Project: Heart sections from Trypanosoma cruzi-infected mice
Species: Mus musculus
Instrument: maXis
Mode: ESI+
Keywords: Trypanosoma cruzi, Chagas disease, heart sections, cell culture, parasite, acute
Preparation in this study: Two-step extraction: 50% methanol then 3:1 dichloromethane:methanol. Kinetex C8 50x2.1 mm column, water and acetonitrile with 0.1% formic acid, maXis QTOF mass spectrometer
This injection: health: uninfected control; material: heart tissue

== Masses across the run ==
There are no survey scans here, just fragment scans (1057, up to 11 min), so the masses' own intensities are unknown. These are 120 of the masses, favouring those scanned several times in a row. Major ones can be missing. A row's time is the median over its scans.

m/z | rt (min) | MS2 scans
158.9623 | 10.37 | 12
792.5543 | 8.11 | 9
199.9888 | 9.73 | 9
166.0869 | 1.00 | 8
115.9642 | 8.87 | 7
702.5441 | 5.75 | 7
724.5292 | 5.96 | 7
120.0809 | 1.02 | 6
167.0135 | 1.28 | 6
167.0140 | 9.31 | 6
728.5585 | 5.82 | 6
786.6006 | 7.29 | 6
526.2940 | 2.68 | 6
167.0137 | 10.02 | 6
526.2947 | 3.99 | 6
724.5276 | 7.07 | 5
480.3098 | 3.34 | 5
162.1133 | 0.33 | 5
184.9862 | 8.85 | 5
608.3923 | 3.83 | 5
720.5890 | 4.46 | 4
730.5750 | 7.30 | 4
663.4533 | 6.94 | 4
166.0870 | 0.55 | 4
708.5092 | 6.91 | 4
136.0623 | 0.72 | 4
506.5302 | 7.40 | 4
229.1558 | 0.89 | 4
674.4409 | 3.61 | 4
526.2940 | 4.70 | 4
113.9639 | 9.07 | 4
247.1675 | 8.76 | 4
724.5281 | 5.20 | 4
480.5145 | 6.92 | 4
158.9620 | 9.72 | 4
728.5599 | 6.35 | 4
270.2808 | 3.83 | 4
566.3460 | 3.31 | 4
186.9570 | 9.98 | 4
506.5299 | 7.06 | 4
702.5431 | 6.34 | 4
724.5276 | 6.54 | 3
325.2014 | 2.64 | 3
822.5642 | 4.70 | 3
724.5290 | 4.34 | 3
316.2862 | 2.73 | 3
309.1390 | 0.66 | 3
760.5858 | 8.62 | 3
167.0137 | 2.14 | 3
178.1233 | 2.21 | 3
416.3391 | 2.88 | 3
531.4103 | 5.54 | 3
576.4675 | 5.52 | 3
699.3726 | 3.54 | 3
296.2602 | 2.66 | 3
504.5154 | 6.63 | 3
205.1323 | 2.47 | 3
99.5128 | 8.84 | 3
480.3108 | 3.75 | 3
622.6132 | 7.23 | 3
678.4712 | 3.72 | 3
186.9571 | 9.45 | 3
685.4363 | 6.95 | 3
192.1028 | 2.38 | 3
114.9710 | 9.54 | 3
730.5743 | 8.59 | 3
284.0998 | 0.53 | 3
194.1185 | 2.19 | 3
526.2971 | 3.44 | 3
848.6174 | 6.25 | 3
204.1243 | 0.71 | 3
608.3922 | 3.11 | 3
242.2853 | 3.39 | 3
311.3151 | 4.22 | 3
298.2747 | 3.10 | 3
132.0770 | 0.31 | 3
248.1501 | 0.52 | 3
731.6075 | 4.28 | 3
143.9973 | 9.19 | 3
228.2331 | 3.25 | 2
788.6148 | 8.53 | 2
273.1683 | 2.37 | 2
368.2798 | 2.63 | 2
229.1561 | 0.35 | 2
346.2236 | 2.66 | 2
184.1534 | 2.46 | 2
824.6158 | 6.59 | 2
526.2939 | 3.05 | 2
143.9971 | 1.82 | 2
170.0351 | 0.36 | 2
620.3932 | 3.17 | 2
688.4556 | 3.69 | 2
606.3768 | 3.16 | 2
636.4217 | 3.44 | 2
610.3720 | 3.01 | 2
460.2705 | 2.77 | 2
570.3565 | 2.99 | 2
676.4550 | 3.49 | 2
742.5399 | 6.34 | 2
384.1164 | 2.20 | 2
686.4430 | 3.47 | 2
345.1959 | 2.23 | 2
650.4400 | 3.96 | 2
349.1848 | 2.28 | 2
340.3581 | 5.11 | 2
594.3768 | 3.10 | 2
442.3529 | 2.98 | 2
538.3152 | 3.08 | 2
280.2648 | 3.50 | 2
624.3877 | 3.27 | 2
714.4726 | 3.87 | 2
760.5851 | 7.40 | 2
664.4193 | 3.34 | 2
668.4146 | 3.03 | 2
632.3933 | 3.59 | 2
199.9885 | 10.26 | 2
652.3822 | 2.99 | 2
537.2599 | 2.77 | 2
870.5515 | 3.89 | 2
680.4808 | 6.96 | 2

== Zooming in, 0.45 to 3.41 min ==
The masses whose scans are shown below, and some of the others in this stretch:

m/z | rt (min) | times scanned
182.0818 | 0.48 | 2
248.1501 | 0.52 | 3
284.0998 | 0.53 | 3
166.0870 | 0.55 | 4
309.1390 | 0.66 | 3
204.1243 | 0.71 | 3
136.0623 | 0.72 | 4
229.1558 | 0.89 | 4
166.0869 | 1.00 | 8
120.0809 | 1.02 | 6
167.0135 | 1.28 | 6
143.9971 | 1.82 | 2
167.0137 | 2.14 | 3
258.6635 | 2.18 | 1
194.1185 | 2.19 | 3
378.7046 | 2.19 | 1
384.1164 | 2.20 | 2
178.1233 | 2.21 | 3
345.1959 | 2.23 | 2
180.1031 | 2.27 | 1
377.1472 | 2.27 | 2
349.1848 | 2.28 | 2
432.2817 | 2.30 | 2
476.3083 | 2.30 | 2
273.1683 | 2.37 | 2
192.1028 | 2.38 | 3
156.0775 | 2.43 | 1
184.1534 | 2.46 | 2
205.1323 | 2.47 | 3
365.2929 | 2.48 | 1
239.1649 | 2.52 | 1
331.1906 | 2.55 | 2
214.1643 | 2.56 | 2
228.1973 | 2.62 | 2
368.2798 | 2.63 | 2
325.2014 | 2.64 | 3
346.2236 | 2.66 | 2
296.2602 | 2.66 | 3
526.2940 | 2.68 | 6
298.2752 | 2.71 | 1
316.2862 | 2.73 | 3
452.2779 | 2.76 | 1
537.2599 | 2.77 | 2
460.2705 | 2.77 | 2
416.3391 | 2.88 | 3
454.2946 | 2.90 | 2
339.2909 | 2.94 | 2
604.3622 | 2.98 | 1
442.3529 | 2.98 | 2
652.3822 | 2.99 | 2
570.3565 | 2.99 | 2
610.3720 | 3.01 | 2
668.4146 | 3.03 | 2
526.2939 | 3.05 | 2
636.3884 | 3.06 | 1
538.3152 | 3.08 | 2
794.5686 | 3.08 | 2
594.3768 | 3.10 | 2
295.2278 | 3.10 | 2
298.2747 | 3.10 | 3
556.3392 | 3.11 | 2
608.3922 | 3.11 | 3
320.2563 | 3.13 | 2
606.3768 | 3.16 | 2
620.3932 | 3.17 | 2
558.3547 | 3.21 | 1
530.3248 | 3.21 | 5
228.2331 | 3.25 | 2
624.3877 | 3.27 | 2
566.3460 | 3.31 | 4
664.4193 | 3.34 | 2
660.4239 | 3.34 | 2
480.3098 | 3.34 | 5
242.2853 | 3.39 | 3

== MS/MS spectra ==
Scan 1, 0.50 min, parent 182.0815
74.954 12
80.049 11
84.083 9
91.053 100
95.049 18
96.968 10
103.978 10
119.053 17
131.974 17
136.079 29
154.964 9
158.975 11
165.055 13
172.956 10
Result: Likely formula C9H11NO3 ([M+H]+, ion C9H12NO3+). Likely class: Carboxylic acids and derivatives.
Peak assignments:
  165.055: C9H9O3+ (NH3 lost)
  95.049: C6H7O+ (C3H5NO2 lost)
  91.053: C7H7+ (C2H5NO3 lost)
  80.049: C5H6N+ (C4H6O3 lost)
Ranked candidates for C9H11NO3 [M+H]+:
  Tyrosine, NC(Cc1ccc(O)cc1)C(=O)O 11%
  3-Hydroxyphenylalanine, NC(Cc1cccc(O)c1)C(=O)O 8%
  something else 81%

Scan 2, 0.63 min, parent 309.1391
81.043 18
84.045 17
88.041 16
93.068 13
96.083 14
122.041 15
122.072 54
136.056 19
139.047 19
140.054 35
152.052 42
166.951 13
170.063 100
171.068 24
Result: Tentatively Cc1ncc(C[n+]2c(CCO)sc(CCO)c2C)c(N)n1 (C14H21N4O2S, [M]+). A better scan would help confirm this.
Peak assignments:
  170.063: C8H12NOS+ (C6H9N3O lost)
  152.052: C8H10NS+ (C6H11N3O2 lost)
  140.054: C7H10NS+ (C7H11N3O2 lost)
  93.068: C7H9+
  84.045: C4H6NO+
  81.043: C4H5N2+
Ranked candidates for C14H21N4O2S [M]+:
  Cc1ncc(C[n+]2c(CCO)sc(CCO)c2C)c(N)n1 51%
  Cc1ncc(C[n+]2c(C(C)O)sc(CCO)c2C)c(N)n1 5%
  something else 44%

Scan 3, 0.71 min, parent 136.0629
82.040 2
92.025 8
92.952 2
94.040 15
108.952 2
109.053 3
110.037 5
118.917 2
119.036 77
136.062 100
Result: Adenine, C5H5N5, [M+H]+, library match (level 2). SMILES Nc1ncnc2[nH]cnc12. (Organoheterocyclic compounds / Imidazopyrimidines).
Peak assignments:
  136.062: precursor
  119.036: C5H3N4+ (NH3 lost)
  94.040: C4H4N3+ (CH2N2 lost)
  92.025: C4H2N3+ (CH4N2 lost)
  82.040: C3H4N3+ (C2H2N2 lost)

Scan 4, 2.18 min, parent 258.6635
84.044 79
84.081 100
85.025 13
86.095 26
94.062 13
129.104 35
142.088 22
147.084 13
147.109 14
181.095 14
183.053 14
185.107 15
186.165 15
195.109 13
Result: Not annotated.

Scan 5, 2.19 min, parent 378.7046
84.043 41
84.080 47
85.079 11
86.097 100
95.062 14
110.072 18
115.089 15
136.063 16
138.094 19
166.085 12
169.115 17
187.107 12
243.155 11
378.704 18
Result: Small ions: 95.062 C5H7N2+, 86.097 C5H12N+, 84.080 C5H10N+. Commonly read as 86.097 (leucine or isoleucine immonium), 84.080 (lysine or pipecolate immonium), though other structures fit.

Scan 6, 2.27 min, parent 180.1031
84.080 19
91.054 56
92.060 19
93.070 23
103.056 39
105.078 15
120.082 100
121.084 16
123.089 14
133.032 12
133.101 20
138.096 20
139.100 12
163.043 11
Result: Likely formula C10H13NO2 ([M+H]+, ion C10H14NO2+).
Peak assignments:
  120.082: C8H10N+ (C2H4O2 lost)
  103.056: C8H7+ (C2H7NO2 lost)
  93.070: C7H9+ (C3H5NO2 lost)
  91.054: C7H7+ (C3H7NO2 lost)
  84.080: C5H10N+ (C5H4O2 lost)

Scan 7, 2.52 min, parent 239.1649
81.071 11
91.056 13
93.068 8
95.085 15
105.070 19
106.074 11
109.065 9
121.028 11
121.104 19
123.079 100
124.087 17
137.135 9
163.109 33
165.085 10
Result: Ion formula C14H23O3+; adduct and structure open.
Peak assignments:
  123.079: C8H11O+ (C6H12O2 lost)
  121.028: C7H5O2+
  109.065: C7H9O+ (C7H14O2 lost)
  105.070: C8H9+ (C6H14O3 lost)
  95.085: C7H11+ (C7H12O3 lost)
  93.068: C7H9+ (C7H14O3 lost)
  81.071: C6H9+ (C8H14O3 lost)

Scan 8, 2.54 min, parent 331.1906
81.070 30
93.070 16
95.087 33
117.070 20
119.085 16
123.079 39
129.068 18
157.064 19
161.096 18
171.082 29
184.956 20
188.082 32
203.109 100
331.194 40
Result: Ion formula C20H27O4+; adduct and structure open.
Peak assignments:
  203.109: C13H15O2+ (C7H12O2 lost)
  171.082: C12H11O+ (C8H16O3 lost)
  161.096: C11H13O+ (C9H14O3 lost)
  157.064: C11H9O+ (C9H18O3 lost)
  129.068: C10H9+
  123.079: C8H11O+
  119.085: C9H11+
  117.070: C9H9+
  95.087: C7H11+
  93.070: C7H9+
  81.070: C6H9+

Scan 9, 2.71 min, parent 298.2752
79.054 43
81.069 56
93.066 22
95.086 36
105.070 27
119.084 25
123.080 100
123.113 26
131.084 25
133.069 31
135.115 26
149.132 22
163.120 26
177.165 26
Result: Ion formula C18H36NO2+; adduct and structure open.
Peak assignments:
  149.132: C11H17+
  131.084: C10H11+
  123.080: C8H11O+
  119.084: C9H11+
  105.070: C8H9+
  95.086: C7H11+
  81.069: C6H9+
  79.054: C6H7+

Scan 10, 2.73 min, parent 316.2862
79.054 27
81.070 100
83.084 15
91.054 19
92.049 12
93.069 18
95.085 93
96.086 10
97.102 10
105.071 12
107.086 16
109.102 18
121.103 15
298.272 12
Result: Ion formula C18H38NO3+; adduct and structure open.
Peak assignments:
  298.272: C18H36NO2+ (H2O lost)
  121.103: C9H13+
  109.102: C8H13+
  107.086: C8H11+
  105.071: C8H9+
  97.102: C7H13+
  95.085: C7H11+
  93.069: C7H9+
  92.049: C6H6N+
  91.054: C7H7+
  83.084: C6H11+
  81.070: C6H9+
  79.054: C6H7+

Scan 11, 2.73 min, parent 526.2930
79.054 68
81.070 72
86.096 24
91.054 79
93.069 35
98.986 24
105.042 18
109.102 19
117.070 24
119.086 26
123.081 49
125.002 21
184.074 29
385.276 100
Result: Ion formula C27H45NO7P+; adduct and structure open. Likely class: Glycerophospholipids.
Peak assignments:
  385.276: C25H37O3+ (C2H8NO4P lost)
  123.081: C8H11O+
  119.086: C9H11+
  117.070: C9H9+
  109.102: C8H13+
  93.069: C7H9+
  91.054: C7H7+
  86.096: C5H12N+
  81.070: C6H9+
  79.054: C6H7+

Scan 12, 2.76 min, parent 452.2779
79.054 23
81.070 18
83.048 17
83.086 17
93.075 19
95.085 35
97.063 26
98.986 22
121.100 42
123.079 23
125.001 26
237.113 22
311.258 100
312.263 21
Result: Ion formula C21H43NO7P+; adduct and structure open.
Peak assignments:
  311.258: C19H35O3+ (C2H8NO4P lost)
  237.113: C13H17O4+
  123.079: C8H11O+
  121.100: C9H13+
  98.986: H4O4P+
  97.063: C6H9O+
  95.085: C7H11+
  83.086: C6H11+
  83.048: C5H7O+
  81.070: C6H9+
  79.054: C6H7+

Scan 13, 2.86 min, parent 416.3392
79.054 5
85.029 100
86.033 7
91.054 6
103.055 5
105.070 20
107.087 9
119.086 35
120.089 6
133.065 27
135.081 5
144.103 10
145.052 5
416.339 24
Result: Level 3: CAR 16:0;O | C23H45NO5 | [M+H]+.
Peak assignments:
  416.339: precursor
  144.103: C7H14NO2+
  135.081: C9H11O+
  133.065: C9H9O+
  119.086: C9H11+
  107.087: C8H11+
  105.070: C8H9+
  103.055: C8H7+
  91.054: C7H7+
  85.029: C4H5O2+
  79.054: C6H7+

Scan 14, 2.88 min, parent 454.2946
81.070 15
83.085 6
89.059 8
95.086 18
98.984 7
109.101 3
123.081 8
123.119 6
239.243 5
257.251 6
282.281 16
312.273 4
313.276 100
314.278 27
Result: Comes out with scan 13, and the two masses fit one molecule, C23H45NO5, as [M+H]+ there and [M+K]+ here. From this scan alone: LPE 16:0, C21H44NO7P, [M+H]+; lysophosphatidylethanolamine by its class-specific fragments. The spectrum gives chain length, not branching or attachment site.
Peak assignments:
  313.276: C19H37O3+ (C2H8NO4P lost)
  282.281: C18H36NO+ (C3H9O6P lost)
  123.081: C8H11O+
  98.984: H4O4P+
  95.086: C7H11+
  89.059: C4H9O2+
  83.085: C6H11+
  81.070: C6H9+

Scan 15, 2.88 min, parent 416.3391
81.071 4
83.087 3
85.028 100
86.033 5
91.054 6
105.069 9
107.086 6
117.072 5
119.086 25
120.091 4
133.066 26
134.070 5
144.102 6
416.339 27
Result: CAR 16:0;O, C23H45NO5, [M+H]+; acylcarnitine by its class-specific fragments. Only the carbons, unsaturation and extra oxygens of the chain are known.
Peak assignments:
  416.339: precursor
  144.102: C7H14NO2+
  133.066: C9H9O+
  119.086: C9H11+
  107.086: C8H11+
  105.069: C8H9+
  91.054: C7H7+
  85.028: C4H5O2+

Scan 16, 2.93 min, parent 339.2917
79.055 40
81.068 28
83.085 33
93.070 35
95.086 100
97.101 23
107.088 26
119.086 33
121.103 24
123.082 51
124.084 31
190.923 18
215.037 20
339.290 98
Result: Small ions: 97.101 C7H13+, 95.086 C7H11+, 93.070 C7H9+, 83.085 C6H11+, 79.055 C6H7+.

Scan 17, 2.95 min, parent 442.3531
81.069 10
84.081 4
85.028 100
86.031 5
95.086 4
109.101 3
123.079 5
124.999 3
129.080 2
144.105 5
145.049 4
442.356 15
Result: Ion formula C25H48NO5+; adduct and structure open. Likely class: Fatty Acyls.
Peak assignments:
  145.049: C6H9O4+
  123.079: C8H11O+
  95.086: C7H11+
  85.028: C4H5O2+
  81.069: C6H9+

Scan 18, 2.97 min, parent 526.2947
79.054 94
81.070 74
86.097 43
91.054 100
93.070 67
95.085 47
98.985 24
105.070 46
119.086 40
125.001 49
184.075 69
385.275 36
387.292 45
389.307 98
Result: Ion formula C27H45NO7P+; adduct and structure open. Likely class: Glycerophospholipids.
Peak assignments:
  389.307: C25H41O3+ (C2H4NO4P lost)
  387.292: C25H39O3+ (C2H6NO4P lost)
  385.275: C25H37O3+ (C2H8NO4P lost)
  119.086: C9H11+
  105.070: C8H9+
  98.985: H4O4P+
  95.085: C7H11+
  93.070: C7H9+
  91.054: C7H7+
  86.097: C5H12N+
  81.070: C6H9+
  79.054: C6H7+

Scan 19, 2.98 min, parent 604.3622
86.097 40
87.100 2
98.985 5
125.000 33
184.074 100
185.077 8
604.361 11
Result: Best ion formula, uncertain: C30H55NO9P+.
Peak assignments:
  604.361: precursor
  98.985: H4O4P+
  86.097: C5H12N+

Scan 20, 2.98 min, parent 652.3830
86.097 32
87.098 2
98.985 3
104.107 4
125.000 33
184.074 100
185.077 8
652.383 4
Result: Best ion formula, uncertain: C31H59NO11P+.
Peak assignments:
  652.383: precursor
  86.097: C5H12N+

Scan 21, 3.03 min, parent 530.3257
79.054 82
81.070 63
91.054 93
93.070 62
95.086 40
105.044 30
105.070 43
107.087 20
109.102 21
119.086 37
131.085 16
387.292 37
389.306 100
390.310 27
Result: [M+H]+ of LPE 22:4, C27H48NO7P (rule-based lipid annotation).
Peak assignments:
  389.306: C25H41O3+ (C2H8NO4P lost)
  387.292: C25H39O3+
  131.085: C10H11+
  119.086: C9H11+
  109.102: C8H13+
  107.087: C8H11+
  105.070: C8H9+
  95.086: C7H11+
  93.070: C7H9+
  91.054: C7H7+
  81.070: C6H9+
  79.054: C6H7+

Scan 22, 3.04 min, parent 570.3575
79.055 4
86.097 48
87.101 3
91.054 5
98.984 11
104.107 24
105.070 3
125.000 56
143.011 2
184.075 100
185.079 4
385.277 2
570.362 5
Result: Level 3: LPC 22:5 | C30H52NO7P | [M+H]+. Double-bond position and branching are not determined.
Peak assignments:
  570.362: precursor
  104.107: C5H14NO+
  98.984: H4O4P+
  91.054: C7H7+
  86.097: C5H12N+
  79.055: C6H7+

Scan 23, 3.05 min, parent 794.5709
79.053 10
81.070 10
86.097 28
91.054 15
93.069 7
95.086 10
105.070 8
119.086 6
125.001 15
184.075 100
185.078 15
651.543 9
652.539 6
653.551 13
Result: Ion formula C45H81NO8P+; adduct and structure open. Likely class: Glycerophospholipids.
Peak assignments:
  653.551: C43H73O4+ (C2H8NO4P lost)
  652.539: C39H75NO4P+ (C6H6O4 lost)
  119.086: C9H11+
  105.070: C8H9+
  95.086: C7H11+
  93.069: C7H9+
  91.054: C7H7+
  86.097: C5H12N+
  81.070: C6H9+
  79.053: C6H7+

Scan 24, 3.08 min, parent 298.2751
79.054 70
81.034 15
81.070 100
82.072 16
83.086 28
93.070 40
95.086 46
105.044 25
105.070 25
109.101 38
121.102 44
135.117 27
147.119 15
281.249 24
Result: Ion formula C18H36NO2+; adduct and structure open.
Peak assignments:
  281.249: C18H33O2+ (NH3 lost)
  147.119: C11H15+
  135.117: C10H15+
  121.102: C9H13+
  109.101: C8H13+ (C10H23NO2 lost)
  105.070: C8H9+
  95.086: C7H11+
  93.070: C7H9+
  83.086: C6H11+
  81.070: C6H9+
  81.034: C5H5O+
  79.054: C6H7+

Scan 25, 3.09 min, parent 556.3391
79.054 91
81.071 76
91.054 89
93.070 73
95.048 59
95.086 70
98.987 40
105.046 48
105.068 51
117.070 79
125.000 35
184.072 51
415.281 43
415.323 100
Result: Best ion formula, uncertain: C27H52NNaO7P+. Another ion of the same compound would help confirm this.
Peak assignments:
  117.070: C9H9+
  95.086: C7H11+
  93.070: C7H9+
  91.054: C7H7+
  81.071: C6H9+
  79.054: C6H7+

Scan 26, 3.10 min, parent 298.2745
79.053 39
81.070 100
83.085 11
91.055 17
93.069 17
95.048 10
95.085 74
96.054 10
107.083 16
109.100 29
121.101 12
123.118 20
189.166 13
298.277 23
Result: Ion formula C18H36NO2+; adduct and structure open.
Peak assignments:
  298.277: precursor
  123.118: C9H15+ (C9H21NO2 lost)
  121.101: C9H13+
  109.100: C8H13+ (C10H23NO2 lost)
  95.085: C7H11+
  95.048: C6H7O+
  93.069: C7H9+
  91.055: C7H7+
  83.085: C6H11+
  81.070: C6H9+
  79.053: C6H7+

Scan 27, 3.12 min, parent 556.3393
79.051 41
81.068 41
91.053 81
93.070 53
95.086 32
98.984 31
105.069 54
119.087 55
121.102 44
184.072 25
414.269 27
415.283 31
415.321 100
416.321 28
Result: The ion is best explained as C29H51NO7P+.
Peak assignments:
  415.321: C27H43O3+ (C2H8NO4P lost)
  121.102: C9H13+
  119.087: C9H11+
  105.069: C8H9+
  98.984: H4O4P+
  95.086: C7H11+
  93.070: C7H9+
  91.053: C7H7+
  81.068: C6H9+

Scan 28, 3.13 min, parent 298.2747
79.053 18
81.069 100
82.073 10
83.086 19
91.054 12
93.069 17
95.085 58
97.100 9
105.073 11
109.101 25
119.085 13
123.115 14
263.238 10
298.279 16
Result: Ion formula C18H36NO2+; adduct and structure open.
Peak assignments:
  263.238: C18H31O+ (H2O + NH3 lost)
  123.115: C9H15+ (C9H21NO2 lost)
  119.085: C9H11+
  109.101: C8H13+ (C10H23NO2 lost)
  97.100: C7H13+
  95.085: C7H11+
  93.069: C7H9+
  91.054: C7H7+
  83.086: C6H11+
  81.069: C6H9+
  79.053: C6H7+

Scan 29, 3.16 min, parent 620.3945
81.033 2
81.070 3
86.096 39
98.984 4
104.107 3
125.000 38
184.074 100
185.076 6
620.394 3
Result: Ion formula C31H59NO9P+; adduct and structure open. Likely class: Glycerophospholipids.
Peak assignments:
  620.394: precursor
  86.096: C5H12N+

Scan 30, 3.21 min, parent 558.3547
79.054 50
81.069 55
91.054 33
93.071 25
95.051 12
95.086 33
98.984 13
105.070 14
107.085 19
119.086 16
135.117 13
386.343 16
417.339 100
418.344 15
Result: LPE 24:4, C29H52NO7P, [M+H]+; lysophosphatidylethanolamine by its class-specific fragments.
Peak assignments:
  417.339: C27H45O3+ (C2H8NO4P lost)
  386.343: C26H44NO+ (C3H9O6P lost)
  135.117: C10H15+
  119.086: C9H11+
  107.085: C8H11+
  105.070: C8H9+
  98.984: H4O4P+
  95.086: C7H11+
  95.051: C6H7O+
  93.071: C7H9+
  91.054: C7H7+
  81.069: C6H9+
  79.054: C6H7+

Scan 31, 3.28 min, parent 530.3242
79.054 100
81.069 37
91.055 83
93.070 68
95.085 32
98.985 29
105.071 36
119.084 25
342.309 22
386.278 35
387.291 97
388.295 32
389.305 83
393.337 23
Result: Ion formula C27H49NO7P+; adduct and structure open. Likely class: Glycerophospholipids.
Peak assignments:
  393.337: C25H45O3+ (C2H4NO4P lost)
  389.305: C25H41O3+ (C2H8NO4P lost)
  387.291: C25H39O3+
  386.278: C21H41NO3P+ (C6H8O4 lost)
  119.084: C9H11+
  105.071: C8H9+
  98.985: H4O4P+
  95.085: C7H11+
  93.070: C7H9+
  91.055: C7H7+
  81.069: C6H9+
  79.054: C6H7+

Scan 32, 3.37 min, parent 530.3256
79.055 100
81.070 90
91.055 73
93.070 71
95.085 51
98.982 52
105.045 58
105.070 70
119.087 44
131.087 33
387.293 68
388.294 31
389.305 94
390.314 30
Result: Ion formula C27H49NO7P+; adduct and structure open. Likely class: Glycerophospholipids.
Peak assignments:
  390.314: C21H45NO3P+ (C6H4O4 lost)
  389.305: C25H41O3+ (C2H8NO4P lost)
  387.293: C25H39O3+
  131.087: C10H11+
  119.087: C9H11+
  105.070: C8H9+
  95.085: C7H11+
  93.070: C7H9+
  91.055: C7H7+
  81.070: C6H9+
  79.055: C6H7+

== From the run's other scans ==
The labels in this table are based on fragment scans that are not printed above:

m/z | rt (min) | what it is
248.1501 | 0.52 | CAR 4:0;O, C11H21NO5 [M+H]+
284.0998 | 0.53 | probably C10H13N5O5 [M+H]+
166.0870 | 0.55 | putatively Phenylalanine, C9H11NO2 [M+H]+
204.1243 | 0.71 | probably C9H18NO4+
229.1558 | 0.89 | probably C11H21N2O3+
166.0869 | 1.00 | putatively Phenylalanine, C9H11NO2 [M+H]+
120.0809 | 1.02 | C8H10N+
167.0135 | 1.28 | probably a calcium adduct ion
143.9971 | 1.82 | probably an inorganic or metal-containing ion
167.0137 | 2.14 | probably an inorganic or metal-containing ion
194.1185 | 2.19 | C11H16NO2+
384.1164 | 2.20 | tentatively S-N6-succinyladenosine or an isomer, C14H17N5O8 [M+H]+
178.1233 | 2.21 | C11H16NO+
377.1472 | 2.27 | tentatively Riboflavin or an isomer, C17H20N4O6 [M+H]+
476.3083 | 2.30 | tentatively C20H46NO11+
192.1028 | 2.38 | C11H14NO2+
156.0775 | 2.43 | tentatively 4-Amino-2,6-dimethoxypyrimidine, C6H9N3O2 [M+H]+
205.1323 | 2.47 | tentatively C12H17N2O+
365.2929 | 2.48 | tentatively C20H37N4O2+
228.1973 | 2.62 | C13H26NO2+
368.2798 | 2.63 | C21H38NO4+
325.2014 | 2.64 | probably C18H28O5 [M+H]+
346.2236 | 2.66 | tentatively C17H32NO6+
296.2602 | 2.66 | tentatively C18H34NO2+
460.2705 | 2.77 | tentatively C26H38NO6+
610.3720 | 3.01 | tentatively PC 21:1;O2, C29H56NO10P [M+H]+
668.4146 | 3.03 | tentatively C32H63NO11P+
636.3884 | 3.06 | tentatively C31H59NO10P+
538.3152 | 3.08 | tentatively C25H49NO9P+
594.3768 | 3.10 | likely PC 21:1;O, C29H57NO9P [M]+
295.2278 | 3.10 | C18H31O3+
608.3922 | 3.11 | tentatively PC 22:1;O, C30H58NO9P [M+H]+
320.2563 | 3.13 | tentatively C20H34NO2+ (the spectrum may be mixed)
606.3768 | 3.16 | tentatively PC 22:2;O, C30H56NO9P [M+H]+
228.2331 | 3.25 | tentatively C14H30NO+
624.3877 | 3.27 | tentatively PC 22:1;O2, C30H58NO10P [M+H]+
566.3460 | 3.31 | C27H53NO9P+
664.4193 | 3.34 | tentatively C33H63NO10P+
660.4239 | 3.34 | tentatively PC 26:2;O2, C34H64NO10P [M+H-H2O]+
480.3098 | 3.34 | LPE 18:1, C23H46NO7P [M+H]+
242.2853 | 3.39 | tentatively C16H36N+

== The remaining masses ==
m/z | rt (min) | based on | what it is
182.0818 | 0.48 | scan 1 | probably C9H11NO3 [M+H]+
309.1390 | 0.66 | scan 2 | tentatively Cc1ncc(C[n+]2c(CCO)sc(CCO)c2C)c(N)n1, C14H21N4O2S [M]+
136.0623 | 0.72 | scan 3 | putatively Adenine, C5H5N5 [M+H]+
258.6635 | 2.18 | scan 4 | unassigned
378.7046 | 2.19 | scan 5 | unassigned
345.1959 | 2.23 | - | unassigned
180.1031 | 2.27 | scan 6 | probably C10H13NO2 [M+H]+
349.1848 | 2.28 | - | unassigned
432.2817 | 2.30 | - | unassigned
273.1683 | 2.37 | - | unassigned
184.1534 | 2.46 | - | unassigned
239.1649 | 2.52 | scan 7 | C14H23O3+
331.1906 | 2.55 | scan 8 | C20H27O4+
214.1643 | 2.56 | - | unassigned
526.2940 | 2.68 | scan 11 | C27H45NO7P+
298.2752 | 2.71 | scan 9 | C18H36NO2+
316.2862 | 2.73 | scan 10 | C18H38NO3+
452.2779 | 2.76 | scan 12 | C21H43NO7P+
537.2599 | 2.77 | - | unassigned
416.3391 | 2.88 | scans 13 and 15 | CAR 16:0;O, C23H45NO5 [M+H]+
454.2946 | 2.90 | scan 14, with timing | LPE 16:0, C21H44NO7P [M+H]+, though it may just be [M+K]+ of the molecule that gives 416.3391 (CAR 16:0;O)
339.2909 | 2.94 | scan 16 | unassigned
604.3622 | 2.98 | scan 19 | tentatively C30H55NO9P+
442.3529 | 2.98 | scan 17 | C25H48NO5+
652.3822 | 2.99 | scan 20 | tentatively C31H59NO11P+
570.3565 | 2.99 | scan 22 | LPC 22:5, C30H52NO7P [M+H]+
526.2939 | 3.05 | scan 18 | C27H45NO7P+
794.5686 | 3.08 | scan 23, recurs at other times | C45H81NO8P+ (perhaps background, or a peak's tail)
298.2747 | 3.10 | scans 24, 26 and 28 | C18H36NO2+
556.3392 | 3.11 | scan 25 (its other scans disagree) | tentatively C27H52NNaO7P+
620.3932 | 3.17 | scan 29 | C31H59NO9P+
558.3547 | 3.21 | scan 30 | LPE 24:4, C29H52NO7P [M+H]+
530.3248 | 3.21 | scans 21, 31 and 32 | LPE 22:4, C27H48NO7P [M+H]+